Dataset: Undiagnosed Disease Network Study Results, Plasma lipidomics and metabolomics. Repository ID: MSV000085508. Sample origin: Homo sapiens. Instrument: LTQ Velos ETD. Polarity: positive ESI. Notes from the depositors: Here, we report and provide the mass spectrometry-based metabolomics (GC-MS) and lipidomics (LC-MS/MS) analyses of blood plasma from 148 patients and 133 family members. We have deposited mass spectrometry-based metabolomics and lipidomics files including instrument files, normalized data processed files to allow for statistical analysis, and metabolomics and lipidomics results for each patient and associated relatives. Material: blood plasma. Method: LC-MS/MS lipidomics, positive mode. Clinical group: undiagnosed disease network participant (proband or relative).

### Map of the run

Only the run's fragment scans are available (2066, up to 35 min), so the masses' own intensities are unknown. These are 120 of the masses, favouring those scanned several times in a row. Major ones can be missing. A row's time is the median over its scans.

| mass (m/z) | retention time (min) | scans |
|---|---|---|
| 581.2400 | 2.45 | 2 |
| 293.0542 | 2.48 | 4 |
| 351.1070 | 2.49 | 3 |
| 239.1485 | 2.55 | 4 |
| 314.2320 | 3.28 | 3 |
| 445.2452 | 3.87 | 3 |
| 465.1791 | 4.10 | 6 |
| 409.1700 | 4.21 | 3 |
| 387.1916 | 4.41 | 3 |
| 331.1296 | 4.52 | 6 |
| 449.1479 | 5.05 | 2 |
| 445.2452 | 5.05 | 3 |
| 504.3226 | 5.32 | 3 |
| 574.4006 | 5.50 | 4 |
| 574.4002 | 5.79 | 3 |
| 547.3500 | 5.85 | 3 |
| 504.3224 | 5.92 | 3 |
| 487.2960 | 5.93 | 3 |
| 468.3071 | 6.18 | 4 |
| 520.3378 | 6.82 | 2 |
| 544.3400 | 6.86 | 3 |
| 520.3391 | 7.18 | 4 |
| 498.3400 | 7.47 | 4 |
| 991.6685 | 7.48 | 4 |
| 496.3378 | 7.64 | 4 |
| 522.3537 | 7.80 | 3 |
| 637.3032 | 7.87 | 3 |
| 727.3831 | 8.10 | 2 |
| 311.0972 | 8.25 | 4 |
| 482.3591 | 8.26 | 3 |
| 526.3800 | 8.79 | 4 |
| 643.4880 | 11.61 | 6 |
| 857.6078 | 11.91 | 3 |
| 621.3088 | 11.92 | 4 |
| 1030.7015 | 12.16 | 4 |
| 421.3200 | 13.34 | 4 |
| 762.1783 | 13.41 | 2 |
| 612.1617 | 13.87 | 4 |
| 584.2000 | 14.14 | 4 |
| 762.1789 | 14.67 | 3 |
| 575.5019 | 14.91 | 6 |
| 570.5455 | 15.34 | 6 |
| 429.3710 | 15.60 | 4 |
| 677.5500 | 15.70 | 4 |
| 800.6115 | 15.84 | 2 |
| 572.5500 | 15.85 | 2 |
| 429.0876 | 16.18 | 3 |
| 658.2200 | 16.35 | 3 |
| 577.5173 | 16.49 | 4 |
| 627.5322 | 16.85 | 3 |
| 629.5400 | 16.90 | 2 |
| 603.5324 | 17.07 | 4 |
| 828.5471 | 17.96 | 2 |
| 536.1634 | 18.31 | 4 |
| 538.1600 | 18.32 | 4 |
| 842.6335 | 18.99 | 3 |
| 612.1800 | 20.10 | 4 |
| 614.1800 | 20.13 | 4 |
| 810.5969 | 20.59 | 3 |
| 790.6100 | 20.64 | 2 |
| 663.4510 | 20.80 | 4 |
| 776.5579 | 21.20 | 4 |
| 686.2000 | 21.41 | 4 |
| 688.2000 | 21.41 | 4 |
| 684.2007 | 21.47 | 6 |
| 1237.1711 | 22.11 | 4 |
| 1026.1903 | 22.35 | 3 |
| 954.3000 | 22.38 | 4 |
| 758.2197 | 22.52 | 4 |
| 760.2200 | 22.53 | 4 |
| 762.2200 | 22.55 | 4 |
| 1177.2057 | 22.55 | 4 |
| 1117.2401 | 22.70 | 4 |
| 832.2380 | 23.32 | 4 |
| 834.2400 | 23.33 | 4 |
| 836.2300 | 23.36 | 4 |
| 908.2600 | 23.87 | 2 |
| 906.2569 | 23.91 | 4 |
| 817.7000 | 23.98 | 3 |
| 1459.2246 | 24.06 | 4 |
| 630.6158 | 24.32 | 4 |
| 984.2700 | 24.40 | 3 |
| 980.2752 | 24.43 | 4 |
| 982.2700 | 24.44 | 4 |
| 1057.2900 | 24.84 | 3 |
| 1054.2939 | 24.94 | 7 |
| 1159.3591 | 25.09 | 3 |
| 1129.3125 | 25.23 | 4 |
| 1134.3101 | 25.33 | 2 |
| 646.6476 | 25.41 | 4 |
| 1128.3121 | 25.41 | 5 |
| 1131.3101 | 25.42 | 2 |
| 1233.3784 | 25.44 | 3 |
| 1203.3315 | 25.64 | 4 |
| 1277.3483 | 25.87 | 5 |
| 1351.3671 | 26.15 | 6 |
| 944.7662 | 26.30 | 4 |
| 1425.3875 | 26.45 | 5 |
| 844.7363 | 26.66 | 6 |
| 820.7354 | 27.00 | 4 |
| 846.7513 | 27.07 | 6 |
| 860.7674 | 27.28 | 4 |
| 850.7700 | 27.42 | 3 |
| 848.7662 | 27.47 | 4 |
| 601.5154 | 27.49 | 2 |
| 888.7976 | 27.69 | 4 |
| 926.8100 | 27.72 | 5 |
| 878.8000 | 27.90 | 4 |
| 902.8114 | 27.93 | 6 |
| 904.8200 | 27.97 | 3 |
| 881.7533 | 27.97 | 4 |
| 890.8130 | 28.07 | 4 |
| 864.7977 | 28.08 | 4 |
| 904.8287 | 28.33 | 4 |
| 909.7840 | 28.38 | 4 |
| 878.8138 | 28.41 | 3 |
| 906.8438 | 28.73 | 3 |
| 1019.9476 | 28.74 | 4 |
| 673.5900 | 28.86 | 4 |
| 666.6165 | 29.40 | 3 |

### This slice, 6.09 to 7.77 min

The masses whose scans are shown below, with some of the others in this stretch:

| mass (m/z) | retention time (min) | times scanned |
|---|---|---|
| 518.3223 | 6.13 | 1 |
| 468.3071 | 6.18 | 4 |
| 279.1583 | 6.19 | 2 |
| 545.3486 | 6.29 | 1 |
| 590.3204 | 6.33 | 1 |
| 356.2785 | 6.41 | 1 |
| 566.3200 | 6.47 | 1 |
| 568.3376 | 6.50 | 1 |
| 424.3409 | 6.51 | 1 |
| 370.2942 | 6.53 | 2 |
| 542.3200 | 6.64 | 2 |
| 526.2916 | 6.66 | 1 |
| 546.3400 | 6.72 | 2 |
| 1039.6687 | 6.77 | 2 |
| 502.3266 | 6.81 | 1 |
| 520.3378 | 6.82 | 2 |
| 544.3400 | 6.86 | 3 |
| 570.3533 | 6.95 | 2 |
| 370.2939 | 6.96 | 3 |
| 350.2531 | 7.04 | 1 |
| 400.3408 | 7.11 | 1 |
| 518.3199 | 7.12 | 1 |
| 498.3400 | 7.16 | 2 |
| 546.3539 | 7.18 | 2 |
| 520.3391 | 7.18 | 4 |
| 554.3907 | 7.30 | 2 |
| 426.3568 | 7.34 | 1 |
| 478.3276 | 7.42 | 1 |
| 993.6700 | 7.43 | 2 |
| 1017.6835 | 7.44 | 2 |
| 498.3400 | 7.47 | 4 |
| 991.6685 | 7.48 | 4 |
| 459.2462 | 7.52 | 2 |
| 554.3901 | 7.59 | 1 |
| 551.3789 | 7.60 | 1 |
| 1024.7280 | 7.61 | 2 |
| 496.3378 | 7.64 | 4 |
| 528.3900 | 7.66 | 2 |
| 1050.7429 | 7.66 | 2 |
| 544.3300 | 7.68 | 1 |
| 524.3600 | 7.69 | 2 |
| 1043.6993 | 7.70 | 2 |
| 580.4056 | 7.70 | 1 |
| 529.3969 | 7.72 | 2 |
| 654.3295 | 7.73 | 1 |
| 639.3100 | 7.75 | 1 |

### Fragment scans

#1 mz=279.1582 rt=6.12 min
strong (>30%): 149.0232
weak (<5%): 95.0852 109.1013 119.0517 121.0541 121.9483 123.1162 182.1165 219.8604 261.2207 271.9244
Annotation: [M+H]+ of C16H22O4; a weak lead is Dibutyl phthalate, CCCCOC(=O)c1ccccc1C(=O)OCCCC or something close to it. Confidence 0.52.
Peak assignments:
- 149.0232 C8H5O3+

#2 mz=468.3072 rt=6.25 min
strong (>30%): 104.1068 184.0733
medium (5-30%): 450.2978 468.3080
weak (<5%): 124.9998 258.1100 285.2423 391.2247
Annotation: Level 3: LPC 14:0 | C22H46NO7P | [M+H]+. The spectrum gives chain length, not branching or attachment site.
Peak assignments:
- 468.3080 precursor
- 450.2978 C22H45NO6P+
- 184.0733 C5H15NO4P+
- 104.1068 C5H14NO+

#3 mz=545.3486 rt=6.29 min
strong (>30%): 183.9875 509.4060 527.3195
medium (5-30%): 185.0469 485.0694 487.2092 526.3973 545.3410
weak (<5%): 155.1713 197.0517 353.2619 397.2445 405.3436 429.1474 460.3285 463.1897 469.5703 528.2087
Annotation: Tentative composition C31H50N2O4P+. Another ion of the same compound would help confirm this. Much of the strong signal is not assigned to this ion.

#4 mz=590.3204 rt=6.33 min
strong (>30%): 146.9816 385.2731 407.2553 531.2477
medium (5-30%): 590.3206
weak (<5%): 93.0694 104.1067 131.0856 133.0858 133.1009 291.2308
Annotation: Probably LPC 22:6, C30H50NO7P, as [M+Na]+. Confidence 0.76.
Peak assignments:
- 590.3206 precursor
- 531.2477 C27H41NaO7P+
- 385.2731 C25H37O3+
- 146.9816 C2H5NaO4P+
- 104.1067 C5H14NO+

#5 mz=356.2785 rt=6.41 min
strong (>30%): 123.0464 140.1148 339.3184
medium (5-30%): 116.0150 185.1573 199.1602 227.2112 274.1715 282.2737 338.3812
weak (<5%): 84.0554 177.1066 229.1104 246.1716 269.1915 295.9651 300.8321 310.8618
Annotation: The ion is C20H38NO4+. This scan alone may not settle the call. Much of the strong signal is not assigned to this ion.

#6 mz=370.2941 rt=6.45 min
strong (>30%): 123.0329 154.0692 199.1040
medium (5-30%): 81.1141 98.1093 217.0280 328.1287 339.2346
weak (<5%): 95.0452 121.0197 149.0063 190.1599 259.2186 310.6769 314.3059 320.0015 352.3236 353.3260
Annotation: Tentative composition C21H40NO4+. This scan alone may not settle the call.

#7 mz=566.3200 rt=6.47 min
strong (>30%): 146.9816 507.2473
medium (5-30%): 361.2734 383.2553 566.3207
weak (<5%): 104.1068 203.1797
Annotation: Probably LPC 20:4, C28H50NO7P, as [M+Na]+. Confidence 0.85.
Peak assignments:
- 566.3207 precursor
- 507.2473 C25H41NaO7P+
- 361.2734 C23H37O3+
- 146.9816 C2H5NaO4P+

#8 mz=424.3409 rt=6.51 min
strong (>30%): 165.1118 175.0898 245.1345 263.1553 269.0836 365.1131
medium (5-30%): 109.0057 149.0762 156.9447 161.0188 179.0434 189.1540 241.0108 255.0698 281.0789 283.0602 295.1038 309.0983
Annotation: Tentative composition C25H46NO4+. This scan alone may not settle the call.

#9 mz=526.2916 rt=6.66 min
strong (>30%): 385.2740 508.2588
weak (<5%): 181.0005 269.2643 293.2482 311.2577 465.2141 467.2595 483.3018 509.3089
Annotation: Fragments are those of a lysophosphatidylethanolamine. Mass fits LPE 22:6, C27H44NO7P, as [M+H]+. The chain is known only by its carbons and double bonds.
Peak assignments:
- 508.2588 C27H41O7P+•
- 385.2740 C25H37O3+

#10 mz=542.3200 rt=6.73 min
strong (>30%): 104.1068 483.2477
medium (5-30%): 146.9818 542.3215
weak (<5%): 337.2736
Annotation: Likely formula C26H50NO7P ([M+Na]+, ion C26H50NNaO7P+). Confidence 0.99.
Peak assignments:
- 542.3215 precursor
- 483.2477 C23H41NaO7P+
- 146.9818 C2H5NaO4P+
- 104.1068 C5H14NO+

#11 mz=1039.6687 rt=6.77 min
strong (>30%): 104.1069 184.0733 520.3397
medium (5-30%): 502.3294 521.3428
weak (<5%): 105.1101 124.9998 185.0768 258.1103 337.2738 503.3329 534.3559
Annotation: Tentative composition C52H101N2O14P2+. Confidence 0.84. Likely class: Glycerophospholipids.
Peak assignments:
- 184.0733 C5H15NO4P+
- 104.1069 C5H14NO+

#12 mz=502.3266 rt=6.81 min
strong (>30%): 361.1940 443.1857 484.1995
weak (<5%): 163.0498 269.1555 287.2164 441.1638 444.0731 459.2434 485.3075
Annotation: Tentative composition C26H49NO6P+. This scan alone may not settle the call.

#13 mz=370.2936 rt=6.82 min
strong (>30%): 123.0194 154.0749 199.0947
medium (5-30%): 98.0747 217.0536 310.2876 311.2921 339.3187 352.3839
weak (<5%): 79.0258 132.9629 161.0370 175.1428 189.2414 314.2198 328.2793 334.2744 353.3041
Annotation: The ion is C21H40NO4+. This scan alone may not settle the call. Much of the strong signal is not assigned to this ion.

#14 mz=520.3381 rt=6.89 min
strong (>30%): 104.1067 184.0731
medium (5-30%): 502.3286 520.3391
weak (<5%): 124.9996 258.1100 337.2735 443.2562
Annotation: [M+H]+ of LPC 18:2, C26H50NO7P (rule-based lipid annotation). Double-bond position and branching are not determined.
Peak assignments:
- 520.3391 precursor
- 502.3286 C26H49NO6P+
- 184.0731 C5H15NO4P+
- 104.1067 C5H14NO+

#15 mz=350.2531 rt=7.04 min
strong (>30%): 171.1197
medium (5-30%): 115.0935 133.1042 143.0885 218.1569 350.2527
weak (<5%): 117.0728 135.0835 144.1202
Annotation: Tentative formulas, best first: C18H40NOS2+ 0.18.

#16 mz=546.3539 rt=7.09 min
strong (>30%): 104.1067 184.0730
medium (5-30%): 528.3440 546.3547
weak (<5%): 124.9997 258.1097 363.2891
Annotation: [M+H]+ of LPC 20:3, C28H52NO7P (rule-based lipid annotation).
Peak assignments:
- 546.3547 precursor
- 528.3440 C28H51NO6P+
- 184.0730 C5H15NO4P+
- 104.1067 C5H14NO+

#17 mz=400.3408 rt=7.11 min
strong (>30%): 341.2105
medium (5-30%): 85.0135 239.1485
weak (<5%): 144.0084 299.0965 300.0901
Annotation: The ion is C23H46NO4+. This scan alone may not settle the call. Much of the strong signal is not assigned to this ion.

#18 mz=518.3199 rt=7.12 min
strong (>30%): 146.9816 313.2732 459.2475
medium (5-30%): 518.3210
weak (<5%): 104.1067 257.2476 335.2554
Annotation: A weak lead: LPC 16:0, C24H50NO7P, [M+Na]+. Confidence 0.64.
Peak assignments:
- 518.3210 precursor
- 459.2475 C21H41NaO7P+
- 313.2732 C19H37O3+
- 146.9816 C2H5NaO4P+

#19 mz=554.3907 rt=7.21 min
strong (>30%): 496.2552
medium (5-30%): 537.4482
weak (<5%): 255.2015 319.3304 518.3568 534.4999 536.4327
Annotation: Tentative composition C26H57N3O7P+. This scan alone may not settle the call. Much of the strong signal is not assigned to this ion.

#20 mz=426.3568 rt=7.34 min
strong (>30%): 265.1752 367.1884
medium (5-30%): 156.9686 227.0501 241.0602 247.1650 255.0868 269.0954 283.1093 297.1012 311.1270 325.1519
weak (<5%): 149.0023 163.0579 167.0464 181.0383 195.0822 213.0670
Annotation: Tentative composition C25H48NO4+. This scan alone may not settle the call. Much of the strong signal is not assigned to this ion.

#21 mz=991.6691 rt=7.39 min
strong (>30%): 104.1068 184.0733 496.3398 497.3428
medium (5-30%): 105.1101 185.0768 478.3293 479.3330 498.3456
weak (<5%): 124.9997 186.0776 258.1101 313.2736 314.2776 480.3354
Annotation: The ion is C48H101N2O14P2+. Confidence 0.98. Likely class: Glycerophospholipids.
Peak assignments:
- 184.0733 C5H15NO4P+
- 104.1068 C5H14NO+

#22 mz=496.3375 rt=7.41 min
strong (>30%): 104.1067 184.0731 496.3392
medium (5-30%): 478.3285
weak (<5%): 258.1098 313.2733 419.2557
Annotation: [M+H]+ of LPC 16:0, C24H50NO7P (rule-based lipid annotation).
Peak assignments:
- 496.3392 precursor
- 478.3285 C24H49NO6P+
- 184.0731 C5H15NO4P+
- 104.1067 C5H14NO+

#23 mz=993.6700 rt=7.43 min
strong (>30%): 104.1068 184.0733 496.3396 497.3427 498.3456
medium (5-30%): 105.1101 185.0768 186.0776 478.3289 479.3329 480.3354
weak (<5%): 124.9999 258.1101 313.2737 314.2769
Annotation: Tentative composition C48H101N2O14P2+. What was isolated is the M+2 isotope of that ion. Confidence 0.51.

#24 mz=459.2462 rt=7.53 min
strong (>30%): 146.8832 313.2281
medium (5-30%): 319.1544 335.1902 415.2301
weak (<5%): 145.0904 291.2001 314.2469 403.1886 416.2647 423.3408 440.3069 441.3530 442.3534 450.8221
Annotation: Tentative composition C21H41NaO7P+. This scan alone may not settle the call.

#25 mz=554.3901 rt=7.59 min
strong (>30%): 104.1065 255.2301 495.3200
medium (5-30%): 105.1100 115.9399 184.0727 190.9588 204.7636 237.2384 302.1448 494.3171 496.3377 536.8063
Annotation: Tentative composition C26H57N3O7P+. This scan alone may not settle the call. Confidence 0.71.
Peak assignments:
- 496.3377 C24H51NO7P+
- 495.3200 C23H48N2O7P+
- 184.0727 C5H15NO4P+
- 104.1065 C5H14NO+

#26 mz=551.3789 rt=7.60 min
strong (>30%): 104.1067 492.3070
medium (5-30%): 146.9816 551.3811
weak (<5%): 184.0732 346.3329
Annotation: Mass differences fit C3H9N to 492.3070. By mass alone: 104.1067 C5H14NO+.

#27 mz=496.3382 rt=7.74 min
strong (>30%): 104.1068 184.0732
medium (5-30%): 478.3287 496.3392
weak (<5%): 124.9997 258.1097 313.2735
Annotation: [M+H]+ of LPC 16:0, C24H50NO7P (rule-based lipid annotation). Branching and the place of the chain on the backbone are not determined.
Peak assignments:
- 496.3392 precursor
- 478.3287 C24H49NO6P+
- 184.0732 C5H15NO4P+
- 104.1068 C5H14NO+

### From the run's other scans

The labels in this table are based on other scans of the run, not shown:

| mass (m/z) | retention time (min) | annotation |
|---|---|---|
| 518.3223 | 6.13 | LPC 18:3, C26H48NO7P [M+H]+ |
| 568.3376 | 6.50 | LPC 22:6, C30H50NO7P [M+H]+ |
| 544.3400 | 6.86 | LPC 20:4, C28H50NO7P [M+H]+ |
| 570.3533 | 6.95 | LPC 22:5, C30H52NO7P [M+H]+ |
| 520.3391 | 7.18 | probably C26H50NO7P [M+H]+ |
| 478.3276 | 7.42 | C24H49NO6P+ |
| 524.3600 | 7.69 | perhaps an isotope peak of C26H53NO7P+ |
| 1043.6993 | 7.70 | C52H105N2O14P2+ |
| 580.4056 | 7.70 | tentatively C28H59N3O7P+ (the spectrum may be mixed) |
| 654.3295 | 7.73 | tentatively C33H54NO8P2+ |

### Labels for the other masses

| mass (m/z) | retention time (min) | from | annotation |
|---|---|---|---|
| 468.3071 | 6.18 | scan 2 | LPC 14:0, C22H46NO7P [M+H]+ |
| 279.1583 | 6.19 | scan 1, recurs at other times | tentatively Dibutyl phthalate or an isomer, C16H22O4 [M+H]+, usually a lab contaminant (perhaps background, or a peak's tail) |
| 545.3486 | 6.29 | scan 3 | tentatively C31H50N2O4P+ (the spectrum may be mixed) |
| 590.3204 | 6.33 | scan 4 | likely LPC 22:6, C30H50NO7P [M+Na]+ |
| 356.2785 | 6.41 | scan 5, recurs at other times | probably C20H38NO4+ (the spectrum may be mixed) (perhaps background, or a peak's tail) |
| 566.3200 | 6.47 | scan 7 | likely LPC 20:4, C28H50NO7P [M+Na]+ |
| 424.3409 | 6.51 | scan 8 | tentatively C25H46NO4+ |
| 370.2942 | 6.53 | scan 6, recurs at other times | tentatively C21H40NO4+ (perhaps background, or a peak's tail) |
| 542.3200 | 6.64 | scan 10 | probably C26H50NO7P [M+Na]+ |
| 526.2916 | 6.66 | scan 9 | LPE 22:6, C27H44NO7P [M+H]+ |
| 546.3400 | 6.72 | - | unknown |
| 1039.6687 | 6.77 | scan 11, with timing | probably [2M+H]+ of the molecule that gives 520.3378 (LPC 18:2) |
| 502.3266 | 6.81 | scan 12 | tentatively C26H49NO6P+ |
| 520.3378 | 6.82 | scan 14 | LPC 18:2, C26H50NO7P [M+H]+ |
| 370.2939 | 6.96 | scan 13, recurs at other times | probably C21H40NO4+ (the spectrum may be mixed) (perhaps background, or a peak's tail) |
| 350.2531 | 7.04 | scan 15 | unknown |
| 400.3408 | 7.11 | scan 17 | probably C23H46NO4+ (the spectrum may be mixed) |
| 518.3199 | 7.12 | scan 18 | tentatively LPC 16:0, C24H50NO7P [M+Na]+ |
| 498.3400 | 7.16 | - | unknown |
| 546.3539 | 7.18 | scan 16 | LPC 20:3, C28H52NO7P [M+H]+ |
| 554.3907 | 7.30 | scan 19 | tentatively C26H57N3O7P+ (the spectrum may be mixed) |
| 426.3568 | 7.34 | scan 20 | tentatively C25H48NO4+ (the spectrum may be mixed) |
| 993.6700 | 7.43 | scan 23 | perhaps an isotope peak of C48H101N2O14P2+ |
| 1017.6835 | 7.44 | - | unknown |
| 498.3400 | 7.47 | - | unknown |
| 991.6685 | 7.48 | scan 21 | C48H101N2O14P2+ |
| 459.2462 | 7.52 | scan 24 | tentatively C21H41NaO7P+ |
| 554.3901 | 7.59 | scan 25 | tentatively C26H57N3O7P+ |
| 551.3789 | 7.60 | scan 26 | unknown |
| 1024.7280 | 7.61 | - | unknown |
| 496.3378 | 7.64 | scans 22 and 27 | LPC 16:0, C24H50NO7P [M+H]+ |
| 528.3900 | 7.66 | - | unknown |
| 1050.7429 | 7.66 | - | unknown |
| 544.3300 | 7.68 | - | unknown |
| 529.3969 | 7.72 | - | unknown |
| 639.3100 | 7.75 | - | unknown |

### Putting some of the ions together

- At 6.82 min, 2 masses probably come from one molecule, LPC 18:2 (C26H50NO7P): 520.3378 [M+H]+ and 1039.6687 [2M+H]+.